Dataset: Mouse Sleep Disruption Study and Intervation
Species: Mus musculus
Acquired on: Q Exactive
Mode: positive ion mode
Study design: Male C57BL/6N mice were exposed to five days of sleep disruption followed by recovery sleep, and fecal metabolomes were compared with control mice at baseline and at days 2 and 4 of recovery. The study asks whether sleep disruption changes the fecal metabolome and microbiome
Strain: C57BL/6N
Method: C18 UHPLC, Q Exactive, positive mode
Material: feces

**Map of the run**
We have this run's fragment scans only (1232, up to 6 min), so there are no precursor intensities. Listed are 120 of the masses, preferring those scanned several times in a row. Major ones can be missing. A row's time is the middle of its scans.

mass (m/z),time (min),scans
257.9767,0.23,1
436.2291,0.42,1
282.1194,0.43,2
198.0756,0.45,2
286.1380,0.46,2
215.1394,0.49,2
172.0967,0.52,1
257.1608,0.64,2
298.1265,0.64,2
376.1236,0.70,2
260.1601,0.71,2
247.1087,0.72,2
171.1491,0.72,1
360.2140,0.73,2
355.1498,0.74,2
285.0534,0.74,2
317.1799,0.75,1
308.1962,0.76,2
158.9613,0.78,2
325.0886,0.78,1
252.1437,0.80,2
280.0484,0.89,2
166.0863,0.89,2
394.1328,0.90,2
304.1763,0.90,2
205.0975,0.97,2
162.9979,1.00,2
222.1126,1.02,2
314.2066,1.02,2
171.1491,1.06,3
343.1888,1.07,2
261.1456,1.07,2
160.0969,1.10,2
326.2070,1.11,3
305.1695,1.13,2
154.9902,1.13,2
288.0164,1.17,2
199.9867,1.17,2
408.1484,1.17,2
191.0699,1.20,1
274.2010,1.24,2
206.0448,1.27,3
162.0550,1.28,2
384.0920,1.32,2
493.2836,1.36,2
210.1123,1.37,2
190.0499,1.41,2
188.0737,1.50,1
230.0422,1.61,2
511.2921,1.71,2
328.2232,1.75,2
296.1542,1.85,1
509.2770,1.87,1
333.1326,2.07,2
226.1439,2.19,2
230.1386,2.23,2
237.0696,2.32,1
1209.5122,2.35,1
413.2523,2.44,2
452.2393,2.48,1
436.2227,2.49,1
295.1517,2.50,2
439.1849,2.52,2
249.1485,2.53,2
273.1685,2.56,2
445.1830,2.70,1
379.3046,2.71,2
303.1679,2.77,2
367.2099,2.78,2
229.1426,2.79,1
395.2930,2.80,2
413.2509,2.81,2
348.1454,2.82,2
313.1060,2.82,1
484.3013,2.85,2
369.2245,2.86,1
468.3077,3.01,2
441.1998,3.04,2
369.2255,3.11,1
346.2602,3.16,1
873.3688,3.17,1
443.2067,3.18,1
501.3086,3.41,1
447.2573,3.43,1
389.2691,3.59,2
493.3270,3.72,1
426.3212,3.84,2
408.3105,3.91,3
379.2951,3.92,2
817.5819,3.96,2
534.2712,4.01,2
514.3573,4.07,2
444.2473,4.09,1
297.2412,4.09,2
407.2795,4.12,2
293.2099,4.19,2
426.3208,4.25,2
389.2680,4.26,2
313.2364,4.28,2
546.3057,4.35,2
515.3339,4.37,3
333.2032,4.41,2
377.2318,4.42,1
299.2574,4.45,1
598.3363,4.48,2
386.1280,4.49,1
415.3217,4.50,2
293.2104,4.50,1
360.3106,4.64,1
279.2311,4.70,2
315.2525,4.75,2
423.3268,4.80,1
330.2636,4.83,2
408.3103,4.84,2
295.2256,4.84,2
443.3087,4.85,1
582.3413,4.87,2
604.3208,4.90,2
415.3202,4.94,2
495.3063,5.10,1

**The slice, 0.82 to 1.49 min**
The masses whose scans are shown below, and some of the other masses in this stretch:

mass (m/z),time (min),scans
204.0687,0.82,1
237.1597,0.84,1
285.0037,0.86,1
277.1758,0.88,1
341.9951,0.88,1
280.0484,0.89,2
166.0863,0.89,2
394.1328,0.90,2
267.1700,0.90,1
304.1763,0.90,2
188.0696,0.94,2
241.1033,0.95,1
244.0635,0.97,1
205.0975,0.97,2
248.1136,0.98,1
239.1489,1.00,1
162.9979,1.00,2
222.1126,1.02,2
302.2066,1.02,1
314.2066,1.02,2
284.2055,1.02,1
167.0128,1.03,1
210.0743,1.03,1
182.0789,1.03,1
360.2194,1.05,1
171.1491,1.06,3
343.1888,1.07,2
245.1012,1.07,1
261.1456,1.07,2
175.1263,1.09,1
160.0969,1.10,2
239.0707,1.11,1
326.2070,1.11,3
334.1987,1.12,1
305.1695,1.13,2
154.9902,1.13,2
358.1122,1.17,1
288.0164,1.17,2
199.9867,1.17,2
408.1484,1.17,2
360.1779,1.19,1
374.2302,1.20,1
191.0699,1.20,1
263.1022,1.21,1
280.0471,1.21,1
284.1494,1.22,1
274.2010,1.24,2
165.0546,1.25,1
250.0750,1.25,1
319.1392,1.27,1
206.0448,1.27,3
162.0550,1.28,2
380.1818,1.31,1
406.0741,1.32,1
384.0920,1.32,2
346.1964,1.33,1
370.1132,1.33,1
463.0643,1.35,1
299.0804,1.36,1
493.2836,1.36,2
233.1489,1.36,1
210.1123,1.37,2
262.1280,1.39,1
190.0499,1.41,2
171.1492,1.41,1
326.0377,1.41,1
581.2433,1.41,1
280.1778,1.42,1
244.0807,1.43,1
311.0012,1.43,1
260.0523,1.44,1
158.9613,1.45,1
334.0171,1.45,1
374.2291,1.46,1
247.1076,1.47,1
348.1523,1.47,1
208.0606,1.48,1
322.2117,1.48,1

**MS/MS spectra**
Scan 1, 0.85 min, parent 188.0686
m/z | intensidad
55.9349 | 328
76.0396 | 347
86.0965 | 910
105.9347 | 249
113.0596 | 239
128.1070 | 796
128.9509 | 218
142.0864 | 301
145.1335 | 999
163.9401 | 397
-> Low-mass fragments fit 76.0396 C2H6NO2+.

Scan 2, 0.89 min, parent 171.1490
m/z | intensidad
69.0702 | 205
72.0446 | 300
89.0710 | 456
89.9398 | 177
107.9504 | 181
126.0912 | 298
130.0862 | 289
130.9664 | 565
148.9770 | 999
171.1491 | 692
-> Tentative composition C9H19N2O+. Some main peaks are unassigned, so the spectrum may be mixed.

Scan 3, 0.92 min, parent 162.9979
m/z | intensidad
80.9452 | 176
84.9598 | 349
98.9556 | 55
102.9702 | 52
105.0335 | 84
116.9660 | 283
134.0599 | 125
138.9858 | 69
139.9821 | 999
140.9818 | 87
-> Likely inorganic or metal-containing ion. A better scan would help confirm this. (p = 0.78)

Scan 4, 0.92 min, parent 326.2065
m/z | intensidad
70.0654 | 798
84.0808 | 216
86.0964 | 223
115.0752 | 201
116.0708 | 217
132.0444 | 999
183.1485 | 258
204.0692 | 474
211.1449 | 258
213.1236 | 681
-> Ion C16H28N3O4+, likely [M+H]+ of C16H27N3O4; structure open. (p = 1.00). Class: Polypeptides.
Fragment ions: 213.1236 C10H17N2O3+ loss of C6H11NO | 211.1449 C11H19N2O2+ loss of C5H9NO2 | 183.1485 C10H19N2O+ loss of C6H9NO3 | 132.0444 C8H6NO+ | 116.0708 C5H10NO2+ | 115.0752 C6H11O2+ | 86.0964 C5H12N+ | 84.0808 C5H10N+ | 70.0654 C4H8N+
Candidates for C16H27N3O4 [M+H]+, with the chance of each: Ile-Pro-Pro, CCC(C)C(N)C(=O)N1CCCC1C(=O)N1CCCC1C(=O)O (0.45) | Leu-Pro-Pro, CC(C)CC(N)C(=O)N1CCCC1C(=O)N1CCCC1C(=O)O (0.36) | not listed (0.19)

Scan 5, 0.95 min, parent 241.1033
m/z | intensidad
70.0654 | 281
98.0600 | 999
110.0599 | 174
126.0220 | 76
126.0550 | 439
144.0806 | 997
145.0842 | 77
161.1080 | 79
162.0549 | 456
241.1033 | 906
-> Not annotated.

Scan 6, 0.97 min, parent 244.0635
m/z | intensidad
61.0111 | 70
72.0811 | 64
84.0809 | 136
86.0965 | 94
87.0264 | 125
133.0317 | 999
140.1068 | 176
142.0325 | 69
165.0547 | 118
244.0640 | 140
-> Tentative formulas, best first: C10H14NO4S+, score 0.79. The first would be C10H13NO4S as [M+H]+. Assuming C10H14NO4S+: fragments: 165.0547 C9H9O3+, 142.0325 C6H8NOS+, 140.1068 C8H14NO+, 133.0317 C5H9O2S+, 87.0264 C4H7S+, 84.0809 C5H10N+, 72.0811 C4H10N+, 61.0111 C2H5S+.

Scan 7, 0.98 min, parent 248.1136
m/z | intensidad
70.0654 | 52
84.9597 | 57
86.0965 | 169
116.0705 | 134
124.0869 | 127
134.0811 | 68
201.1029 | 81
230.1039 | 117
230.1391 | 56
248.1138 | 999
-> Tentative composition C11H14N5O2+. A better scan would help confirm this. (p = 0.73).
Fragment ions: 248.1138 C11H14N5O2+ precursor | 230.1039 C11H12N5O+ loss of H2O | 124.0869 C6H10N3+ loss of C5H4N2O2 | 116.0705 C5H10NO2+ loss of C6H4N4 | 70.0654 C4H8N+ loss of C7H6N4O2

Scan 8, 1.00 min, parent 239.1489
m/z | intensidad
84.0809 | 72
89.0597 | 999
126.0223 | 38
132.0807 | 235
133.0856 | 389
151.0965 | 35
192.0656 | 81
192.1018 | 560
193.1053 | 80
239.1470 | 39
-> Likely pentaethylene glycol, OCCOCCOCCOCCOCCO (C10H22O6, [M+H]+). (p = 0.74). Class: Organooxygen compounds.
Fragment ions: 239.1470 C10H23O6+ precursor | 133.0856 C6H13O3+ (*CCOCCOCCO) | 89.0597 C4H9O2+ (*CCOCCO)
Candidates for C10H22O6 [M+H]+, with the chance of each: pentaethylene glycol, OCCOCCOCCOCCOCCO (0.74) | not listed (0.26)

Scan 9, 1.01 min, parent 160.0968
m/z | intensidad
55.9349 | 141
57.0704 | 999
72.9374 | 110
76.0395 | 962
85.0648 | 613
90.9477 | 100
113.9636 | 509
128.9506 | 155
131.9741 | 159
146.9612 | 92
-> Ion C7H14NO3+, likely [M+H]+ of C7H13NO3; structure open. (p = 0.97). Class: Carboxylic acids and derivatives.
Fragment ions: 85.0648 C5H9O+ loss of C2H5NO2 | 76.0395 C2H6NO2+ loss of C5H8O | 57.0704 C4H9+ loss of C3H5NO3
Candidates for C7H13NO3 [M+H]+, with the chance of each: Gly-C5:0, CCCCC(=O)NCC(=O)O (0.30) | Isovalerylglycine, CC(C)CC(=O)NCC(=O)O (0.15) | 2-methylbutyrylglycine, CCC(C)C(=O)NCC(=O)O (0.05) | not listed (0.50)

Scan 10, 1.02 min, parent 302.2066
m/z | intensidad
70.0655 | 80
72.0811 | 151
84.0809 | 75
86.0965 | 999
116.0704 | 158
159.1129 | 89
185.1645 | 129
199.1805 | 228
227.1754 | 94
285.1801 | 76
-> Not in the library, but it fragments like H-Leu-Ile-OH (CCC(C)C(NC(=O)C(N)CC(C)C)C(=O)O) offset by +57.0215 = +C2H3NO. 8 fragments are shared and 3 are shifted. So [M+H]+ of C14H27N3O4. The formula is firmer than the structure.
Fragment ions: 199.1805 C11H23N2O+ loss of C3H5NO3 | 185.1645 C10H21N2O+ loss of C4H7NO3 | 116.0704 C5H10NO2+ loss of C9H18N2O2 | 86.0965 C5H12N+ | 84.0809 C5H10N+ | 72.0811 C4H10N+ | 70.0655 C4H8N+

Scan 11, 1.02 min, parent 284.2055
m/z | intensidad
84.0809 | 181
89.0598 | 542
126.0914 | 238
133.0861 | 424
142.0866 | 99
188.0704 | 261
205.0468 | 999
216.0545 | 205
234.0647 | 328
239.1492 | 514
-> Ion formula C12H30NO6+; adduct and structure open. (p = 0.95). Class: Organooxygen compounds. A better scan would help confirm this.
Fragment ions: 239.1492 C10H23O6+ loss of C2H7N | 133.0861 C6H13O3+ | 89.0598 C4H9O2+

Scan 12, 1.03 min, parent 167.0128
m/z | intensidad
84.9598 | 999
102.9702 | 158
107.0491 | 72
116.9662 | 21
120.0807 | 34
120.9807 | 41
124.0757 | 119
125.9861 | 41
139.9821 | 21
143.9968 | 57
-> Reads as calcium adduct ion (CaC5H7N2O2+). (p = 0.86)

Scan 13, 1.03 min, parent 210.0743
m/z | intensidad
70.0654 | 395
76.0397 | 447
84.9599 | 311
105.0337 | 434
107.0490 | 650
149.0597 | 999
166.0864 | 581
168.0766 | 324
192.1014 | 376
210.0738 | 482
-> Low-mass fragments fit 76.0397 C2H6NO2+, 70.0654 C4H8N+. Often a marker: 70.0654 (proline immonium); isomers are possible.

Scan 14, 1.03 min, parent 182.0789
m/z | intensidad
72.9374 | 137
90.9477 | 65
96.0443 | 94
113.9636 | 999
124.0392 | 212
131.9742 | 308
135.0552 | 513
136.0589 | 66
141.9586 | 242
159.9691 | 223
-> Elutes with scan 9, and the two masses fit one molecule, C7H13NO3, as [M+H]+ there and [M+Na]+ here. The ion is then C7H13NNaO3+.

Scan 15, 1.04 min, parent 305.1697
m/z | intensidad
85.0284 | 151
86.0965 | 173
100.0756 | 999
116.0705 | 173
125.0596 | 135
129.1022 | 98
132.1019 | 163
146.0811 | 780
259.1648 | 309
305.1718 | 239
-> Ion C13H25N2O6+, likely [M+H]+ of C13H24N2O6; structure open. (p = 0.99). Class: Carboxylic acids and derivatives.
Fragment ions: 305.1718 C13H25N2O6+ precursor | 259.1648 C12H23N2O4+ loss of CH2O2 | 146.0811 C6H12NO3+ loss of C7H13NO3 | 132.1019 C6H14NO2+ loss of C7H11NO4 | 129.1022 C6H13N2O+ loss of C7H12O5 | 125.0596 C7H9O2+ loss of C6H16N2O4 | 116.0705 C5H10NO2+ loss of C8H15NO4 | 100.0756 C5H10NO+ | 86.0965 C5H12N+ | 85.0284 C4H5O2+

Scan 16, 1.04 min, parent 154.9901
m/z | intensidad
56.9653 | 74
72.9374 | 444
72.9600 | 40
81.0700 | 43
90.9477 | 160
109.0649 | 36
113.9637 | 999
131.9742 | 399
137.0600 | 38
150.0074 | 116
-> Likely inorganic or metal-containing ion. (p = 0.80)

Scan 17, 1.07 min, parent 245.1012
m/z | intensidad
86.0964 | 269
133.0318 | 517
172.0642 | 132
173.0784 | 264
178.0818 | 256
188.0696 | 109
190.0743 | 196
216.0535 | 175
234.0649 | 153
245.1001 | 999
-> Low-mass fragments fit 86.0964 C5H12N+. Often a marker: 86.0964 (leucine or isoleucine immonium); isomers are possible.

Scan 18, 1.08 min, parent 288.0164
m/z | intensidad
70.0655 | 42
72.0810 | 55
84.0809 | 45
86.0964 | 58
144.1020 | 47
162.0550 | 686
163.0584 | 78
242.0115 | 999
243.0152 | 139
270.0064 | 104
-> Ion C10H10NO7S+, likely [M+H]+ of C10H9NO7S; structure open. (p = 0.96).
Fragment ions: 270.0064 C10H8NO6S+ loss of H2O | 242.0115 C9H8NO5S+ loss of CH2O2 | 162.0550 C9H8NO2+ loss of CH2O5S
Candidates for C10H9NO7S [M+H]+, with the chance of each: O=C(O)CC1C(=O)Nc2ccc(OS(=O)(=O)O)cc21 (in silico) (0.11) | not listed (0.89)

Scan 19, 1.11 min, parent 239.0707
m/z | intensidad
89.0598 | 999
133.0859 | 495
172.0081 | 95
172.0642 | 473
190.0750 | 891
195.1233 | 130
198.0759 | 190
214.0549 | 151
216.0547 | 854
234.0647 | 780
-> Low-mass fragments fit 89.0598 C4H9O2+. Often a marker: 89.0598 (polyethylene glycol unit); isomers are possible.

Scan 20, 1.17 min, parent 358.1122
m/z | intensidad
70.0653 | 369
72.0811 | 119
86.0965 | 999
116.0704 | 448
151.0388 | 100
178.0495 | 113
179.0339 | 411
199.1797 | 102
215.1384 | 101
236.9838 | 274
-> Ion formula C15H20NO9+; adduct and structure open. (p = 0.91).
Fragment ions: 179.0339 C9H7O4+ loss of C6H13NO5 | 178.0495 C9H8NO3+ loss of C6H12O6 | 151.0388 C8H7O3+ | 116.0704 C5H10NO2+ | 86.0965 C5H12N+ | 72.0811 C4H10N+ | 70.0653 C4H8N+

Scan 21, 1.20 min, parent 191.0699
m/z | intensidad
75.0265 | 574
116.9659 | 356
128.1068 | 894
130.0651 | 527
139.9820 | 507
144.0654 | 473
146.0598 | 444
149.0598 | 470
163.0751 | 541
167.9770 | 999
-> Ion formula C11H11O3+; adduct and structure open. Another ion of the same compound would help confirm this. Some main peaks are unassigned, so the spectrum may be mixed.

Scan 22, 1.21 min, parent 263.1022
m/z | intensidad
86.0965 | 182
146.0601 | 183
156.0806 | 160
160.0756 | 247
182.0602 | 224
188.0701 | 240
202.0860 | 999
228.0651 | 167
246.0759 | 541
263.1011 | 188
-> Ion C13H15N2O4+, likely [M+H]+ of C13H14N2O4; structure open. (p = 0.84).
Fragment ions: 263.1011 C13H15N2O4+ precursor | 246.0759 C13H12NO4+ loss of NH3 | 228.0651 C13H10NO3+ loss of H2O + NH3 | 202.0860 C12H12NO2+ loss of CH3NO2 | 188.0701 C11H10NO2+ loss of C2H5NO2 | 182.0602 C12H8NO+ | 160.0756 C10H10NO+ loss of C3H5NO3 | 156.0806 C11H10N+ loss of C2H5NO4 | 146.0601 C9H8NO+ loss of C4H7NO3
Candidates for C13H14N2O4 [M+H]+, with the chance of each: 2-(1H-indol-3-ylmethylamino)butanedioic acid, O=C(O)CC(NCc1c[nH]c2ccccc12)C(=O)O (0.10) | not listed (0.90)

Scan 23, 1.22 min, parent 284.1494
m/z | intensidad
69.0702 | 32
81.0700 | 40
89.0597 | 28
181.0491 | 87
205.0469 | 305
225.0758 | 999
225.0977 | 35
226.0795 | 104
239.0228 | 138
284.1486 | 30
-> Ion C14H22NO5+, likely [M]+ of C14H22NO5; structure open. (p = 0.91).
Fragment ions: 284.1486 C14H22NO5+ precursor | 225.0758 C11H13O5+ loss of C3H9N | 181.0491 C9H9O4+ loss of C5H13NO
Candidates for C14H22NO5 [M]+, with the chance of each: COc1cc(C(=O)OCC[N+](C)(C)C)cc(OC)c1O (in silico) (0.21) | not listed (0.79)

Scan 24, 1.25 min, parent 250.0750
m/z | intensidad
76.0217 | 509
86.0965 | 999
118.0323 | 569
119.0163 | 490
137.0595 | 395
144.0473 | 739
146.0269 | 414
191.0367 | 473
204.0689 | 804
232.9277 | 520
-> Tentative composition C9H16NO5S+. This spectrum alone may not be enough to confirm it. (p = 0.75).
Fragment ions: 204.0689 C8H14NO3S+ loss of CH2O2 | 191.0367 C7H11O4S+ loss of C2H5NO | 146.0269 C5H8NO2S+ loss of C4H8O3 | 144.0473 C6H10NOS+ loss of C3H6O4 | 137.0595 C8H9O2+ | 119.0163 C4H7O2S+ loss of C5H9NO3 | 118.0323 C4H8NOS+ loss of C5H8O4 | 86.0965 C5H12N+ loss of C4H4O5S | 76.0217 C2H6NS+ loss of C7H10O5
Candidates for C9H15NO5S [M+H]+, with the chance of each: CC(=O)NC(CSCC(C)C(=O)O)C(=O)O (0.06) | 3-[(2R)-2-acetamido-2-carboxyethyl]sulfanylbutanoic acid, CC(=O)NC(CSC(C)CC(=O)O)C(=O)O (0.05) | not listed (0.89)

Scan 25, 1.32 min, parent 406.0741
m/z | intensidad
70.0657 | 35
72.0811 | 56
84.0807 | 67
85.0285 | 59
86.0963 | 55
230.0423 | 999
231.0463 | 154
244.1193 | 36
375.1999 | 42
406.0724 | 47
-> Ion C16H17NNaO10+, likely [M+Na]+ of C16H17NO10; structure open. (p = 0.89). Class: Organooxygen compounds. Another ion of the same compound would help confirm this.
Fragment ions: 406.0724 C16H17NNaO10+ precursor | 230.0423 C10H9NNaO4+ loss of C6H8O6 | 86.0963 C5H12N+ | 85.0285 C4H5O2+ | 84.0807 C5H10N+ | 72.0811 C4H10N+

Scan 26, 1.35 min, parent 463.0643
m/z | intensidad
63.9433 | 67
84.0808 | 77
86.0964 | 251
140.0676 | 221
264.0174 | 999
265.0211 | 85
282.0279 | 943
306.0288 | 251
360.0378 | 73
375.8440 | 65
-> Low-mass fragments fit 86.0964 C5H12N+, 84.0808 C5H10N+. Often a marker: 86.0964 (leucine or isoleucine immonium); isomers are possible.

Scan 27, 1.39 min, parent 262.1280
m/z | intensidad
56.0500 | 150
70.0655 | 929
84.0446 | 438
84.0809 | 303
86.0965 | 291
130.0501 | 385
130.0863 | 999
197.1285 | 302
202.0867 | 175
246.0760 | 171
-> Ion C11H20NO6+, likely [M+H]+ of C11H19NO6; structure open. (p = 0.79).
Fragment ions: 130.0863 C6H12NO2+ loss of C5H8O4 | 130.0501 C5H8NO3+ loss of C6H12O3 | 86.0965 C5H12N+ loss of C6H8O6 | 84.0809 C5H10N+ loss of C6H10O6 | 84.0446 C4H6NO+ loss of C7H14O5 | 70.0655 C4H8N+ loss of C7H12O6 | 56.0500 C3H6N+

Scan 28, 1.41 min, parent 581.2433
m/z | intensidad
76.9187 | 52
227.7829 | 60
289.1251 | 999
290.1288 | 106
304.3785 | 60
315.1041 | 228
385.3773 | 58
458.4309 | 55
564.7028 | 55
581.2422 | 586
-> Tentative composition C24H38N4NaO11+. Another ion of the same compound would help confirm this. (p = 0.66)

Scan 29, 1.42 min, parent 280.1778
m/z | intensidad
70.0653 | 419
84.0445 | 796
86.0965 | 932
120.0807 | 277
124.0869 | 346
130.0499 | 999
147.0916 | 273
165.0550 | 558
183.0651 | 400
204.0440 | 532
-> Low-mass fragments fit 147.0916 C9H11N2+, 120.0807 C8H10N+, 86.0965 C5H12N+, 70.0653 C4H8N+. Often a marker: 120.0807 (phenylalanine immonium), 86.0965 (leucine or isoleucine immonium), 70.0653 (proline immonium); isomers are possible.

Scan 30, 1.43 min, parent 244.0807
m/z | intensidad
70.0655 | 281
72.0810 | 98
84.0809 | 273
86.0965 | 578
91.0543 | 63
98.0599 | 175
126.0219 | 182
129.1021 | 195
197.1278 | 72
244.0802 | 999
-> Low-mass fragments fit 91.0543 C7H7+, 86.0965 C5H12N+, 84.0809 C5H10N+, 72.0810 C4H10N+, 70.0655 C4H8N+. Often a marker: 86.0965 (leucine or isoleucine immonium), 84.0809 (lysine or pipecolate immonium), 70.0655 (proline immonium); isomers are possible. Tentative formulas, best first: C10H14NO6+, score 0.38.

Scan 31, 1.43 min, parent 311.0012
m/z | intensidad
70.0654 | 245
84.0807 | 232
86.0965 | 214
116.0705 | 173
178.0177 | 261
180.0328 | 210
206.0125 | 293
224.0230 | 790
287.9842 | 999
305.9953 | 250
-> Low-mass fragments fit 86.0965 C5H12N+, 84.0807 C5H10N+, 70.0654 C4H8N+. Often a marker: 86.0965 (leucine or isoleucine immonium), 84.0807 (lysine or pipecolate immonium), 70.0654 (proline immonium); isomers are possible.

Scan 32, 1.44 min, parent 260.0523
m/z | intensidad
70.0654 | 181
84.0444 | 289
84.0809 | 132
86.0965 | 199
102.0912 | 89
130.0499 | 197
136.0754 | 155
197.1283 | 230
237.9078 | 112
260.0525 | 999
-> Ion C11H11NNaO5+, likely [M+Na]+ of C11H11NO5; structure open. Another ion of the same compound would help confirm this. (p = 0.91).
Fragment ions: 260.0525 C11H11NNaO5+ precursor | 136.0754 C8H10NO+ loss of C3HNaO4 | 130.0499 C5H8NO3+ loss of C6H3NaO2 | 84.0444 C4H6NO+ loss of C7H5NaO4 | 70.0654 C4H8N+ loss of C7H3NaO5

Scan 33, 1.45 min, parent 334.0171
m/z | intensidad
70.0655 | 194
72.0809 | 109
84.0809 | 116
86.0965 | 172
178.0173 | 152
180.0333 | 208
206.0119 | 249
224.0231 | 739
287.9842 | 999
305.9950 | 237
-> Low-mass fragments fit 86.0965 C5H12N+, 84.0809 C5H10N+, 72.0809 C4H10N+, 70.0655 C4H8N+. Often a marker: 86.0965 (leucine or isoleucine immonium), 70.0655 (proline immonium); isomers are possible.

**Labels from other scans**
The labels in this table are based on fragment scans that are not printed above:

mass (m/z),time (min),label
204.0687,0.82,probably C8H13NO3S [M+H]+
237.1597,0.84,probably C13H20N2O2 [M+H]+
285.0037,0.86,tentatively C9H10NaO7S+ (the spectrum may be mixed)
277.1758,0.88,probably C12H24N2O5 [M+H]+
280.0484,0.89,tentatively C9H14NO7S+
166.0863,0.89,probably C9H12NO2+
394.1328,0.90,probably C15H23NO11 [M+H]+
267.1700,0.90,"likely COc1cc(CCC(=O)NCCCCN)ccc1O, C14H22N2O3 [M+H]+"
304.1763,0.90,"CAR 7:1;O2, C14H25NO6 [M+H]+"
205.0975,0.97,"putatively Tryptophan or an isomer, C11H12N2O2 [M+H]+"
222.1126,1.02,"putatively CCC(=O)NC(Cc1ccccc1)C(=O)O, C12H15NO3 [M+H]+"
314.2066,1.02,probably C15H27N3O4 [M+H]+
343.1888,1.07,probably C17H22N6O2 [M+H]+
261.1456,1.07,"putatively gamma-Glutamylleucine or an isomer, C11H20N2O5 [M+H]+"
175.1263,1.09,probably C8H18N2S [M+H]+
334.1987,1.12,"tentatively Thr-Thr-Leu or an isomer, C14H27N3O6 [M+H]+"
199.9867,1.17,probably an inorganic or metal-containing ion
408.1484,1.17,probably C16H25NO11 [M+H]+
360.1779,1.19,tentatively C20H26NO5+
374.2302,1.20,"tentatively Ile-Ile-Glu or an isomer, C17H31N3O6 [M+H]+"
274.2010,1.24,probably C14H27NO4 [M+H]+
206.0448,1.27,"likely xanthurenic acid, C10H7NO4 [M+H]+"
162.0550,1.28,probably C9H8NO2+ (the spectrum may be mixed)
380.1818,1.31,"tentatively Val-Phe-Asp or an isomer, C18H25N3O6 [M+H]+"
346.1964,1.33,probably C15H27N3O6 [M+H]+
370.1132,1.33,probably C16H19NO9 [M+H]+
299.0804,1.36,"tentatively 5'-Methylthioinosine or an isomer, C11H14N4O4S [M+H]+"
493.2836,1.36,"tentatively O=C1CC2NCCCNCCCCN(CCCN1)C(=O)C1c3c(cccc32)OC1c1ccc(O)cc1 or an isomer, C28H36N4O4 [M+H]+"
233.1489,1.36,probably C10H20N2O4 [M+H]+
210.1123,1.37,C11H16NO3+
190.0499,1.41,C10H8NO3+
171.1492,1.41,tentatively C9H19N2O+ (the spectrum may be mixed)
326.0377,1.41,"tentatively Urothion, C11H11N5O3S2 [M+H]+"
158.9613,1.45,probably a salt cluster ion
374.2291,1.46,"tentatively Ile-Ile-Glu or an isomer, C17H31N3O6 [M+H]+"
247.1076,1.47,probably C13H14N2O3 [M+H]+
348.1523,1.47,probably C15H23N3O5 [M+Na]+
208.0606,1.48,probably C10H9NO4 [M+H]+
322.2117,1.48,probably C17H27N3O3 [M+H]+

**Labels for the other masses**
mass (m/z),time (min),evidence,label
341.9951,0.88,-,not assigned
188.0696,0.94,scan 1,not assigned
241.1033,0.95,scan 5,not assigned
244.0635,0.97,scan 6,not assigned
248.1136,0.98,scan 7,tentatively C11H14N5O2+
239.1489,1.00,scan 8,"likely pentaethylene glycol, C10H22O6 [M+H]+, usually a lab contaminant"
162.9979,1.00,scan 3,probably an inorganic or metal-containing ion
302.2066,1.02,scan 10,probably C14H27N3O4 [M+H]+
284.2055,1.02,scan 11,probably C12H30NO6+
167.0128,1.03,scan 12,probably a calcium adduct ion
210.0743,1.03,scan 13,not assigned
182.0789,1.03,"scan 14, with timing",probably [M+Na]+ of the molecule that gives 160.0969 (C7H13NO3)
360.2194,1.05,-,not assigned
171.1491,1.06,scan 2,tentatively C9H19N2O+ (the spectrum may be mixed)
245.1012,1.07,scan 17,not assigned
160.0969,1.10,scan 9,probably C7H13NO3 [M+H]+
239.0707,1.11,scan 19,not assigned
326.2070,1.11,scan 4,probably C16H27N3O4 [M+H]+
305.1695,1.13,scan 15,probably C13H24N2O6 [M+H]+
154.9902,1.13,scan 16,probably an inorganic or metal-containing ion
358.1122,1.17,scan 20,C15H20NO9+
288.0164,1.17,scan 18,probably C10H9NO7S [M+H]+
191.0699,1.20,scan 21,probably C11H11O3+ (the spectrum may be mixed)
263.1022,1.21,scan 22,probably C13H14N2O4 [M+H]+
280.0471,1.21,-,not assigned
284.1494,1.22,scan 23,probably C14H22NO5 [M]+
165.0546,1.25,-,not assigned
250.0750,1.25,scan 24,tentatively C9H16NO5S+
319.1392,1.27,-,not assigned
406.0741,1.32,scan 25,probably C16H17NO10 [M+Na]+
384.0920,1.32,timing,probably [M+H]+ of the molecule that gives 406.0741 (C16H17NO10)
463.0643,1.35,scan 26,not assigned
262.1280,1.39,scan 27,probably C11H19NO6 [M+H]+
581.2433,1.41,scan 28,tentatively C24H38N4NaO11+
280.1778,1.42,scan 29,not assigned
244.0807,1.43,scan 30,not assigned
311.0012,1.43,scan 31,not assigned
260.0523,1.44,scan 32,probably C11H11NO5 [M+Na]+
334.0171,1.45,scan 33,not assigned

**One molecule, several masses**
- At 1.10 min, 2 masses probably come from one molecule, C7H13NO3: 160.0969 [M+H]+ and 182.0789 [M+Na]+.
- At 1.32 min, 2 masses probably come from one molecule, C16H17NO10: 406.0741 [M+Na]+ and 384.0920 [M+H]+.